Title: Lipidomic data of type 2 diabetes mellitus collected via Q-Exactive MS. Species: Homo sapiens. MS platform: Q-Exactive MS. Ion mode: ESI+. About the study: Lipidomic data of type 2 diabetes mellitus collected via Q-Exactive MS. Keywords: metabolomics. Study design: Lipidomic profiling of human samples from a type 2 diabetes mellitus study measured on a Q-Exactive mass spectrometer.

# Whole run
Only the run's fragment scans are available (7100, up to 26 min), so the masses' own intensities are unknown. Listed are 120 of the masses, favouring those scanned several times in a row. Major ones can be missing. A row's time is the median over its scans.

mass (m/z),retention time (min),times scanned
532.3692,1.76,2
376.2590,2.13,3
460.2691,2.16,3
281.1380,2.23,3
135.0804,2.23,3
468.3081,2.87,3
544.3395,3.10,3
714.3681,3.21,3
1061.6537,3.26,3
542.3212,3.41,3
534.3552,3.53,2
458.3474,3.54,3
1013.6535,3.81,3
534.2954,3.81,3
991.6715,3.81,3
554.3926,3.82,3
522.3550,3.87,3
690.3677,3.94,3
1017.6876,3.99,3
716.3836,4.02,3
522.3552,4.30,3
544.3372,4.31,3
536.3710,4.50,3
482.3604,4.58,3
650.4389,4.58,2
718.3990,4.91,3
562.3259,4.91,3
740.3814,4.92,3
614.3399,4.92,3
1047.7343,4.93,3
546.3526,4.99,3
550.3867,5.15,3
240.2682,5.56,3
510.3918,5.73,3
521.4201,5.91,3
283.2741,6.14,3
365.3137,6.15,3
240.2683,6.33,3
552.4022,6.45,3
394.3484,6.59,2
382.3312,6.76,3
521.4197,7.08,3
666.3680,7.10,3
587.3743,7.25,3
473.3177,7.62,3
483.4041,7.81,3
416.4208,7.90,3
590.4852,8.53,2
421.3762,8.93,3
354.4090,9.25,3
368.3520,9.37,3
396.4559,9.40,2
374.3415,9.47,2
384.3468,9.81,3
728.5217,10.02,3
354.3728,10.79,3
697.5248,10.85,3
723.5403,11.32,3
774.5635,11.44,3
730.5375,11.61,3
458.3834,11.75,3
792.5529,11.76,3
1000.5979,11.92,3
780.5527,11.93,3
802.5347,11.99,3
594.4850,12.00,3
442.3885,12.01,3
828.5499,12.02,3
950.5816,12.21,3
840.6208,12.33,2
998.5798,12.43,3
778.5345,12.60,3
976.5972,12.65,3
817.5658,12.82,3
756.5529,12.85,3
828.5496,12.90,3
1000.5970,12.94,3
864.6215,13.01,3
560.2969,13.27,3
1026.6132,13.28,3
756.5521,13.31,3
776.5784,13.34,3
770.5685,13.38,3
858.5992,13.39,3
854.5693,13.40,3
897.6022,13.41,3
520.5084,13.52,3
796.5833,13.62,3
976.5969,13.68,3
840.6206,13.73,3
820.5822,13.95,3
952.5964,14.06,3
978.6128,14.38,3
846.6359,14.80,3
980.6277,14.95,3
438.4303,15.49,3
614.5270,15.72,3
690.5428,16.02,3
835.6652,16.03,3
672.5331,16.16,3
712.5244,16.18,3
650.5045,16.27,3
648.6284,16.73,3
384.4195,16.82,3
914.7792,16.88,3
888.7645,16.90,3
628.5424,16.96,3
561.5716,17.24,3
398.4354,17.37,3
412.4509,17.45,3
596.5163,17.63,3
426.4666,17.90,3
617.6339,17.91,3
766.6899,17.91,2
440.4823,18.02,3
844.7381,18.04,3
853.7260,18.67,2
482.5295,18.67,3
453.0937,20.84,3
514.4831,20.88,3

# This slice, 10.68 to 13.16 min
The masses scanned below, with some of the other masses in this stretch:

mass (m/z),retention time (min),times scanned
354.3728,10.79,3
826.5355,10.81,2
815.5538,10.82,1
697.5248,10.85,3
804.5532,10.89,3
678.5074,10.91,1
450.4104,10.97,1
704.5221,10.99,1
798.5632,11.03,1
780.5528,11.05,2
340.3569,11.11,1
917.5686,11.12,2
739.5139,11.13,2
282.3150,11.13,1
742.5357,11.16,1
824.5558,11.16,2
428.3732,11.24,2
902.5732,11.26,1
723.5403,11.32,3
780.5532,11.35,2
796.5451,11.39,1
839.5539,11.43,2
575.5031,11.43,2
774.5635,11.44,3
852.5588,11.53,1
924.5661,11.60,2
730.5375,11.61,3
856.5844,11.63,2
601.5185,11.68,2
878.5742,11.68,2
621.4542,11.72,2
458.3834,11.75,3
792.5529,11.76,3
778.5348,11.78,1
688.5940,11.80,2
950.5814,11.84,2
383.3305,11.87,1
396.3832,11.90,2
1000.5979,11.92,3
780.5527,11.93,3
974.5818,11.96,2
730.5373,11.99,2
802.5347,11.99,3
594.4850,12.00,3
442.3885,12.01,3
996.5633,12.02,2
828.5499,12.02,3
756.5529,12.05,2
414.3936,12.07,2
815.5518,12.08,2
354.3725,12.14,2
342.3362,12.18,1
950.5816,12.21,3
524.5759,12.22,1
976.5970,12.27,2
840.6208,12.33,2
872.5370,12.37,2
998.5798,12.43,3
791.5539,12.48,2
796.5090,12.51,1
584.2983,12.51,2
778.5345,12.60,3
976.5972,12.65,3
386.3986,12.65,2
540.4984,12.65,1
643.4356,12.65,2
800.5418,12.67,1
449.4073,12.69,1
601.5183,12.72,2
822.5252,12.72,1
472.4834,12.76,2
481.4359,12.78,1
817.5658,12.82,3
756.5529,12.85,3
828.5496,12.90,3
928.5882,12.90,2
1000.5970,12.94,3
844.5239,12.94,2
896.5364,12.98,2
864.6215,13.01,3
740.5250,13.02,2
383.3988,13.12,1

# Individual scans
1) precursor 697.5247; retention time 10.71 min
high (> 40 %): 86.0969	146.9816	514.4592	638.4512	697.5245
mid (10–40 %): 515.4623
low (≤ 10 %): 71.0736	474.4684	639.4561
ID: [M+Na]+ of SM 32:1;O2, C37H75N2O6P. (p = 0.99).
Assigned peaks:
  86.0969 C5H12N+
  146.9816 C2H5NaO4P+
  474.4684 C32H60NO+
  514.4592 C32H61NNaO2+
  697.5245 precursor

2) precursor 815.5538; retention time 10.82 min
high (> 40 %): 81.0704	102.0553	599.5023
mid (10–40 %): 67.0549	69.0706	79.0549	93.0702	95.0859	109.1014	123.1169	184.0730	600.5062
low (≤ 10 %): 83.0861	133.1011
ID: A weak lead: PS 37:4, C43H76NO10P, [M+NH4]+. (p = 0.58).
Assigned peaks:
  67.0549 C5H7+
  69.0706 C5H9+
  79.0549 C6H7+
  81.0704 C6H9+
  83.0861 C6H11+
  93.0702 C7H9+
  95.0859 C7H11+
  102.0553 C4H8NO2+
  109.1014 C8H13+
  123.1169 C9H15+
  133.1011 C10H13+
  184.0730 C5H15NO4P+
  599.5023 C34H67N2O6+

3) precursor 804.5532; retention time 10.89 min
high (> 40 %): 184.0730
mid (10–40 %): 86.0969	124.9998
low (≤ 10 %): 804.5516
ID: Fragments are those of a phosphatidylcholine. Mass fits PC 38:7, C46H78NO8P, as [M+H]+.
Assigned peaks:
  86.0969 C5H12N+
  124.9998 C2H6O4P+
  184.0730 C5H15NO4P+
  804.5516 precursor

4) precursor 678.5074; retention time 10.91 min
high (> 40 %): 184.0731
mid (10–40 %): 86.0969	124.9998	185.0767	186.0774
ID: Level 3: PC 28:0 | C36H72NO8P | [M+H]+.
Assigned peaks:
  86.0969 C5H12N+
  124.9998 C2H6O4P+
  184.0731 C5H15NO4P+

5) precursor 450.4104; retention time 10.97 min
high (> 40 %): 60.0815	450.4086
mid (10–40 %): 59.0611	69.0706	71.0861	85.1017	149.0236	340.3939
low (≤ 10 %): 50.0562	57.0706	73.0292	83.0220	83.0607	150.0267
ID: By mass alone: 85.1017 C6H13+, 83.0607 C4H7N2+, 73.0292 C3H5O2+, 71.0861 C5H11+, 69.0706 C5H9+, 59.0611 C2H7N2+. Formula: undetermined. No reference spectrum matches.

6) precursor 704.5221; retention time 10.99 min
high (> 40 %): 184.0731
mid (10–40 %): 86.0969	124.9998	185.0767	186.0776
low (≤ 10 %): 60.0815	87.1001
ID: Fragments are those of a phosphatidylcholine. Mass fits PC 30:1, C38H74NO8P, as [M+H]+.
Assigned peaks:
  60.0815 C3H10N+
  86.0969 C5H12N+
  124.9998 C2H6O4P+
  184.0731 C5H15NO4P+

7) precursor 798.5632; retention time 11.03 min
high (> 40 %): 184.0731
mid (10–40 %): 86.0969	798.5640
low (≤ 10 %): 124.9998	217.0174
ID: [M+H]+ of PC 36:4;O, C44H80NO9P. (p = 0.97).
Assigned peaks:
  86.0969 C5H12N+
  124.9998 C2H6O4P+
  184.0731 C5H15NO4P+
  798.5640 precursor

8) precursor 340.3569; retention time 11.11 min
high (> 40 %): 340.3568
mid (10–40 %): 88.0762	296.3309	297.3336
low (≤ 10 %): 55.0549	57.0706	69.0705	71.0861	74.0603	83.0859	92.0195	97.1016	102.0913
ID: Ion formula C22H46NO+; adduct and structure open. (p = 1.00).
Assigned peaks:
  55.0549 C4H7+
  57.0706 C4H9+
  69.0705 C5H9+
  71.0861 C5H11+
  74.0603 C3H8NO+
  83.0859 C6H11+
  88.0762 C4H10NO+
  97.1016 C7H13+
  102.0913 C5H12NO+
  296.3309 C20H42N+ (C2H4O lost)
  340.3568 precursor
Candidates for C22H45NO [M+H]+, with the chance of each:
  7% N-icosylacetamide, CCCCCCCCCCCCCCCCCCCCNC(C)=O
  5% 4-octadecylmorpholine, CCCCCCCCCCCCCCCCCCN1CCOCC1
  88% not listed

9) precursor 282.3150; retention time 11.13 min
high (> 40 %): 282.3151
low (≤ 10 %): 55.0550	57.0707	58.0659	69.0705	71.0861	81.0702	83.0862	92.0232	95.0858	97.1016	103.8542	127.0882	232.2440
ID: Ion formula C19H40N+; adduct and structure open. (p = 1.00).
Assigned peaks:
  55.0550 C4H7+
  57.0707 C4H9+
  58.0659 C3H8N+
  69.0705 C5H9+
  71.0861 C5H11+
  81.0702 C6H9+
  83.0862 C6H11+
  95.0858 C7H11+
  97.1016 C7H13+
  282.3151 precursor

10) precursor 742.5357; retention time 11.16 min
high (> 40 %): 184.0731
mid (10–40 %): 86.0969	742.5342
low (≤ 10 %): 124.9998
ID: Ion formula C41H77NO8P+; adduct and structure open. (p = 1.00).
Assigned peaks:
  86.0969 C5H12N+
  124.9998 C2H6O4P+
  184.0731 C5H15NO4P+
  742.5342 precursor

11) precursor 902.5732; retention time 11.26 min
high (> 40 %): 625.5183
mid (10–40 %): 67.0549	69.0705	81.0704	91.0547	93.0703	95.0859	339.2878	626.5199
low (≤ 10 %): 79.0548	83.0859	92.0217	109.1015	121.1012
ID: phosphatidylinositol; PI 38:5; C47H81O13P; [M+NH4]+.
Assigned peaks:
  67.0549 C5H7+
  69.0705 C5H9+
  79.0548 C6H7+
  81.0704 C6H9+
  83.0859 C6H11+
  91.0547 C7H7+
  93.0703 C7H9+
  95.0859 C7H11+
  109.1015 C8H13+
  121.1012 C9H13+
  625.5183 C34H74O7P+

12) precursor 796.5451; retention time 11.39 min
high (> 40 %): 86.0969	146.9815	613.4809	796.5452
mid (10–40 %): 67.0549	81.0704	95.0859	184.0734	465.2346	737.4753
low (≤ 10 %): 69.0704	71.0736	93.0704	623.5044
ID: Likely the lipid PC 34:2;O (C42H80NO9P, [M+Na]+). (p = 0.81).
Assigned peaks:
  67.0549 C5H7+
  69.0704 C5H9+
  81.0704 C6H9+
  86.0969 C5H12N+
  93.0704 C7H9+
  95.0859 C7H11+
  146.9815 C2H5NaO4P+
  737.4753 C39H71NaO9P+ (C3H9N lost)
  796.5452 precursor

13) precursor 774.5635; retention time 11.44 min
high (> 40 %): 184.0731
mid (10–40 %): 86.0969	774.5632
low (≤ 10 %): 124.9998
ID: Elutes with scan 12, and the two masses fit one molecule, C42H80NO9P, as [M+Na]+ there and [M+H]+ here. So this ion is probably C42H81NO9P+.
Assigned peaks:
  86.0969 C5H12N+
  124.9998 C2H6O4P+
  184.0731 C5H15NO4P+
  774.5632 precursor

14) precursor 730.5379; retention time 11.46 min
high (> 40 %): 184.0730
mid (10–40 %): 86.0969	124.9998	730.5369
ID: [M+H]+ of PC 32:2, C40H76NO8P (rule-based lipid annotation).
Assigned peaks:
  86.0969 C5H12N+
  124.9998 C2H6O4P+
  184.0730 C5H15NO4P+
  730.5369 precursor

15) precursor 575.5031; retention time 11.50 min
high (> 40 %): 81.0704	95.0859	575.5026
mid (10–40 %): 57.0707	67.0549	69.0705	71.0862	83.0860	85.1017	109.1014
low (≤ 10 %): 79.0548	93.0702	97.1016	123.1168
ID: Ion formula C37H67O4+; adduct and structure open. (p = 1.00). Likely class: Glycerolipids.
Assigned peaks:
  57.0707 C4H9+
  67.0549 C5H7+
  69.0705 C5H9+
  71.0862 C5H11+
  79.0548 C6H7+
  81.0704 C6H9+
  83.0860 C6H11+
  85.1017 C6H13+
  93.0702 C7H9+
  95.0859 C7H11+
  97.1016 C7H13+
  109.1014 C8H13+
  123.1168 C9H15+
  575.5026 precursor

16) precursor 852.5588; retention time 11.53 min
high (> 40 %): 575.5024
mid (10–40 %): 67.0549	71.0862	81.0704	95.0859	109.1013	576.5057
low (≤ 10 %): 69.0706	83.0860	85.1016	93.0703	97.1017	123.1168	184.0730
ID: Level 3: PI 34:2 | C43H79O13P | [M+NH4]+.
Assigned peaks:
  67.0549 C5H7+
  69.0706 C5H9+
  71.0862 C5H11+
  81.0704 C6H9+
  83.0860 C6H11+
  85.1016 C6H13+
  93.0703 C7H9+
  95.0859 C7H11+
  97.1017 C7H13+
  109.1013 C8H13+
  123.1168 C9H15+

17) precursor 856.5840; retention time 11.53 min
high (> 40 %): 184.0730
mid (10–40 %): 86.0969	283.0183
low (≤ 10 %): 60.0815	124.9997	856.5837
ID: [M+H]+ of PC 42:9, C50H82NO8P (rule-based lipid annotation).
Assigned peaks:
  60.0815 C3H10N+
  86.0969 C5H12N+
  124.9997 C2H6O4P+
  184.0730 C5H15NO4P+
  856.5837 precursor

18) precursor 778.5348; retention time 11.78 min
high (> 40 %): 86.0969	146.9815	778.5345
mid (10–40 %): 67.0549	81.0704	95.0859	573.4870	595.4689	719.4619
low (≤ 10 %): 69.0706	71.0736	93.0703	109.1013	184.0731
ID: Ion formula C42H78NNaO8P+; adduct and structure open. (p = 0.94). Likely class: Glycerophospholipids.
Assigned peaks:
  67.0549 C5H7+
  69.0706 C5H9+
  81.0704 C6H9+
  86.0969 C5H12N+
  93.0703 C7H9+
  95.0859 C7H11+
  109.1013 C8H13+
  146.9815 C2H5NaO4P+
  573.4870 C35H66NaO4+
  719.4619 C39H69NaO8P+ (C3H9N lost)
  778.5345 precursor

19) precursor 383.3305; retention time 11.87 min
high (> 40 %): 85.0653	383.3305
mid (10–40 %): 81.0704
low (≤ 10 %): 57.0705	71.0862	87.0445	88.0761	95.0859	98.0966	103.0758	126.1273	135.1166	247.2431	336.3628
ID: Ion formula probably C27H43O+. (p = 0.65).
Assigned peaks:
  57.0705 C4H9+
  71.0862 C5H11+
  81.0704 C6H9+
  85.0653 C5H9O+
  95.0859 C7H11+
  135.1166 C10H15+
  247.2431 C18H31+
  383.3305 precursor
Candidates for C27H42O [M+H]+, with the chance of each:
  13% 3,5-cholestadien-7-one, CC(C)CCCC(C)C1CCC2C3C(=O)C=C4C=CCCC4(C)C3CCC12C
  9% Cholest-4,6-Dien-3-One, CC(C)CCCC(C)C1CCC2C3C=CC4=CC(=O)CCC4(C)C3CCC12C
  9% CC(C)CCCC(C)C1CCC2C3C(C=O)=C4C=CCCC4(C)C3CCC12C
  5% CC(C)CCCC(C)C1CCC2C3CC=C4C(=O)C=CCC4(C)C3CCC12C
  64% not listed

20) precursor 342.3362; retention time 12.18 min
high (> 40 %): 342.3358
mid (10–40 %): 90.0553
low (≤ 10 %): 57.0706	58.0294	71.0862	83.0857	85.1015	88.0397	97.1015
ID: Ion C21H44NO2+, likely [M+H]+ of C21H43NO2; structure open. (p = 0.86).
Assigned peaks:
  57.0706 C4H9+
  58.0294 C2H4NO+
  71.0862 C5H11+
  83.0857 C6H11+
  85.1015 C6H13+
  88.0397 C3H6NO2+
  90.0553 C3H8NO2+
  97.1015 C7H13+
  342.3358 precursor

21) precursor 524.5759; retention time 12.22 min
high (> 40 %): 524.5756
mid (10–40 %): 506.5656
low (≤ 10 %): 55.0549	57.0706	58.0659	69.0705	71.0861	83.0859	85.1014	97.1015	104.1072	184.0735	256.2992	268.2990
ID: Ion C35H74NO+, likely [M+H]+ of C35H73NO; structure open. (p = 0.90).
Assigned peaks:
  55.0549 C4H7+
  57.0706 C4H9+
  58.0659 C3H8N+
  69.0705 C5H9+
  71.0861 C5H11+
  83.0859 C6H11+
  85.1014 C6H13+
  97.1015 C7H13+
  104.1072 C5H14NO+
  506.5656 C35H72N+ (H2O lost)
  524.5756 precursor
Candidates for C35H73NO [M+H]+, with the chance of each:
  8% 18-(heptadecylamino)octadecan-7-ol, CCCCCCCCCCCCCCCCCNCCCCCCCCCCCC(O)CCCCCC
  7% CCCCCCCCCCCCCCCCCNCC(O)CCCCCCCCCCCCCCCC (in silico)
  85% not listed

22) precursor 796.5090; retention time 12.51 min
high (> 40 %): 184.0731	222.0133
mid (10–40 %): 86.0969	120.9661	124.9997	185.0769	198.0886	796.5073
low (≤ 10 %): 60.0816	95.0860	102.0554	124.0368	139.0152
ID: Ion formula C41H76NNaO10P+; adduct and structure open. Another ion of the same compound would help confirm this. (p = 0.94).
Assigned peaks:
  60.0816 C3H10N+
  86.0969 C5H12N+
  95.0860 C7H11+
  102.0554 C4H8NO2+
  124.0368 C4H7NNaO2+
  796.5073 precursor

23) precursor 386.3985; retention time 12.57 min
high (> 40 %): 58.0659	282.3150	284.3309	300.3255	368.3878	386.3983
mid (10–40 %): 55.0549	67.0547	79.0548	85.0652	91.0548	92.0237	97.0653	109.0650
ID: Ion formula C24H52NO2+; adduct and structure open. (p = 0.98).
Assigned peaks:
  55.0549 C4H7+
  58.0659 C3H8N+
  67.0547 C5H7+
  79.0548 C6H7+
  85.0652 C5H9O+
  97.0653 C6H9O+
  284.3309 C19H42N+
  386.3983 precursor

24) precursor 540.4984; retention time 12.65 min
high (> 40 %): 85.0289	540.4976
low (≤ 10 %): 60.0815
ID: Ion formula C33H66NO4+; adduct and structure open. (p = 1.00). Likely class: Fatty Acyls.
Assigned peaks:
  60.0815 C3H10N+
  85.0289 C4H5O2+
  540.4976 precursor

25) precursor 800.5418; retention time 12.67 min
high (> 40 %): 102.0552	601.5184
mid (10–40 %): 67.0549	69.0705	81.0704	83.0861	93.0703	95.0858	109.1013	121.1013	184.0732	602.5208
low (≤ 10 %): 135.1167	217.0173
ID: Ion C43H79NO10P+, likely [M+H]+ of C43H78NO10P; structure open. (p = 0.93).
Assigned peaks:
  67.0549 C5H7+
  69.0705 C5H9+
  81.0704 C6H9+
  83.0861 C6H11+
  93.0703 C7H9+
  95.0858 C7H11+
  102.0552 C4H8NO2+
  109.1013 C8H13+
  121.1013 C9H13+
  135.1167 C10H15+
  184.0732 C5H15NO4P+
  601.5184 C39H69O4+
Candidates for C43H78NO10P [M+H]+, with the chance of each:
  17% CCCCCC=CCC=CCCCCCCCC(=O)OC(COC(=O)CCCCCCCC=CCCCCCCCC)COP(=O)(O)OCCNCC(=O)O (in silico)
  83% not listed

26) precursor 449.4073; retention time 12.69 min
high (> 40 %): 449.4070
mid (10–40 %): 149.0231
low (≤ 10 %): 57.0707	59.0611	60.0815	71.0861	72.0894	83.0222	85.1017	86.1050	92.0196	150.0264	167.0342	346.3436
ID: By mass alone: 85.1017 C6H13+, 71.0861 C5H11+, 60.0815 C3H10N+. Formula: undetermined. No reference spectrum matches.

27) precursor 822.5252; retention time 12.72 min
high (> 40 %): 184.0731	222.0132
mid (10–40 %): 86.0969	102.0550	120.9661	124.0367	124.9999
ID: Elutes with scan 25, and the two masses fit one molecule, C43H78NO10P, as [M+H]+ there and [M+Na]+ here. Going by this scan only: Ion C45H77NO10P+, likely [M+H]+ of C45H76NO10P; structure open. (p = 0.87). Likely class: Glycerophospholipids.
Assigned peaks:
  86.0969 C5H12N+
  102.0550 C4H8NO2+
  124.9999 C2H6O4P+
  184.0731 C5H15NO4P+

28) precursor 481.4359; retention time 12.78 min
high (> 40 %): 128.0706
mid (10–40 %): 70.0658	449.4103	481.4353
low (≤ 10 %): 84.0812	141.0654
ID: Ion formula probably C29H57N2O3+. Another ion of the same compound would help confirm this. (p = 0.74).
Assigned peaks:
  70.0658 C4H8N+
  84.0812 C5H10N+
  128.0706 C6H10NO2+
  141.0654 C6H9N2O2+
  449.4103 C28H53N2O2+ (CH4O lost)
  481.4353 precursor

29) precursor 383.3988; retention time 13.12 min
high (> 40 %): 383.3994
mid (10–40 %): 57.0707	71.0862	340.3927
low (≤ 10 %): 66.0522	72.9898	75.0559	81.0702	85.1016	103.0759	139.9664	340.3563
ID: Ion C24H51N2O+, likely [M+H]+ of C24H50N2O; structure open. (p = 0.91).
Assigned peaks:
  57.0707 C4H9+
  71.0862 C5H11+
  75.0559 C2H7N2O+
  81.0702 C6H9+
  85.1016 C6H13+
  383.3994 precursor
Candidates for C24H50N2O [M+H]+, with the chance of each:
  17% tricosylurea, CCCCCCCCCCCCCCCCCCCCCCCNC(N)=O
  83% not listed

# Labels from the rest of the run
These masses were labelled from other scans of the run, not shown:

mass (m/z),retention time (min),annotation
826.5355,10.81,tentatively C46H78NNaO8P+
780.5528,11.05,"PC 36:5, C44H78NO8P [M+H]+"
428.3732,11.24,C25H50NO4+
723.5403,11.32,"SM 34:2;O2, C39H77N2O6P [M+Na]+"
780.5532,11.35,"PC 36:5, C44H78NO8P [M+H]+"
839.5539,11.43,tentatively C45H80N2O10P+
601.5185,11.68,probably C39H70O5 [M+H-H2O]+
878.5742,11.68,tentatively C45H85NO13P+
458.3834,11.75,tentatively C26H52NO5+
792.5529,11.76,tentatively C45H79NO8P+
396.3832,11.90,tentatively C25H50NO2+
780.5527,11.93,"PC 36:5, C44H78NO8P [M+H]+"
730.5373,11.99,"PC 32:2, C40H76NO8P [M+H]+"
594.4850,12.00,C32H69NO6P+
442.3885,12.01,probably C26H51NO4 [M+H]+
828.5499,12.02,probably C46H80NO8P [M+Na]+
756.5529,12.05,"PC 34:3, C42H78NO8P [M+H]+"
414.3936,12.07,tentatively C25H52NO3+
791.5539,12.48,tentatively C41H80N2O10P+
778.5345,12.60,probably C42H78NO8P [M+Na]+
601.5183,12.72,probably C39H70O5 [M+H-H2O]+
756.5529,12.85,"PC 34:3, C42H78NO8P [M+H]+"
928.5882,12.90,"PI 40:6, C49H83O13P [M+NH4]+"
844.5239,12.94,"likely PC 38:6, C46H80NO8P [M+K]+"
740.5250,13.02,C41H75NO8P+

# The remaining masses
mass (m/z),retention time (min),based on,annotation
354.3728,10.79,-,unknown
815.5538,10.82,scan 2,"tentatively PS 37:4, C43H76NO10P [M+NH4]+"
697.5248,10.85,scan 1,"SM 32:1;O2, C37H75N2O6P [M+Na]+"
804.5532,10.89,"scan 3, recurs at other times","PC 38:7, C46H78NO8P [M+H]+ (perhaps background, or a peak's tail)"
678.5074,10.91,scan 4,"PC 28:0, C36H72NO8P [M+H]+"
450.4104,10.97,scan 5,unknown
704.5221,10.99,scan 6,"PC 30:1, C38H74NO8P [M+H]+"
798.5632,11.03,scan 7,"PC 36:4;O, C44H80NO9P [M+H]+"
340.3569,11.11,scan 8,C22H46NO+
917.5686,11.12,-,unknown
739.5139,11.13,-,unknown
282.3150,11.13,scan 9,C19H40N+
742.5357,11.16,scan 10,C41H77NO8P+
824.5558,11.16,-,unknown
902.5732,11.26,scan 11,"PI 38:5, C47H81O13P [M+NH4]+"
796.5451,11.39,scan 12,"likely PC 34:2;O, C42H80NO9P [M+Na]+"
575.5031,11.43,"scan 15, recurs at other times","C37H67O4+ (perhaps background, or a peak's tail)"
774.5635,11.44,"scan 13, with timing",probably [M+H]+ of the molecule that gives 796.5451 (likely PC 34:2;O)
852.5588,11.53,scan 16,"PI 34:2, C43H79O13P [M+NH4]+"
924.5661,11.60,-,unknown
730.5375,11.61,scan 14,"PC 32:2, C40H76NO8P [M+H]+"
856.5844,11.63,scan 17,"PC 42:9, C50H82NO8P [M+H]+"
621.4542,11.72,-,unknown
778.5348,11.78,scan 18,C42H78NNaO8P+
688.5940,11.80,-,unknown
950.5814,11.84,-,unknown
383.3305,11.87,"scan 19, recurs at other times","tentatively C27H43O+ (perhaps background, or a peak's tail)"
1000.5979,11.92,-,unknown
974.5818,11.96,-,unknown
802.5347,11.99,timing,probably [M+Na]+ of the molecule that gives 780.5527 (PC 36:5)
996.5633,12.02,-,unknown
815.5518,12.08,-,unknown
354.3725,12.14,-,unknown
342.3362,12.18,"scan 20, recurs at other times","probably C21H43NO2 [M+H]+ (perhaps background, or a peak's tail)"
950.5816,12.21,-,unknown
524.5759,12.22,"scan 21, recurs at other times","probably C35H73NO [M+H]+ (perhaps background, or a peak's tail)"
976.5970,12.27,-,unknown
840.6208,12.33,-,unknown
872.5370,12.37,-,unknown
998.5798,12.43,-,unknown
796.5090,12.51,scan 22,probably C41H76NNaO10P+
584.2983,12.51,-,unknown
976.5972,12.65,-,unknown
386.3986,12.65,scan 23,C24H52NO2+
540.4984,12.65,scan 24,C33H66NO4+
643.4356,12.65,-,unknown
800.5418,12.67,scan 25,probably C43H78NO10P [M+H]+
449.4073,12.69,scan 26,unknown
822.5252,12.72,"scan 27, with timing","probably C45H76NO10P [M+H]+, though it may just be [M+Na]+ of the molecule that gives 800.5418 (C43H78NO10P)"
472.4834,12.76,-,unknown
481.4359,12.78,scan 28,tentatively C29H57N2O3+
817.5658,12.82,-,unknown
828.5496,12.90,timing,probably [M+Na]+ of the molecule that gives 844.5239 (likely PC 38:6)
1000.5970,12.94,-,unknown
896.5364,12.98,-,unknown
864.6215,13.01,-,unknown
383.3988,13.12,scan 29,probably C24H50N2O [M+H]+

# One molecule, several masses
- At 11.39 min, 2 masses probably come from one molecule, likely PC 34:2;O (C42H80NO9P): 796.5451 [M+Na]+ and 774.5635 [M+H]+.
- At 11.93 min, 2 masses probably come from one molecule, PC 36:5 (C44H78NO8P): 780.5527 [M+H]+ and 802.5347 [M+Na]+.
- At 12.94 min, 2 masses probably come from one molecule, likely PC 38:6 (C46H80NO8P): 844.5239 [M+K]+ and 828.5496 [M+Na]+.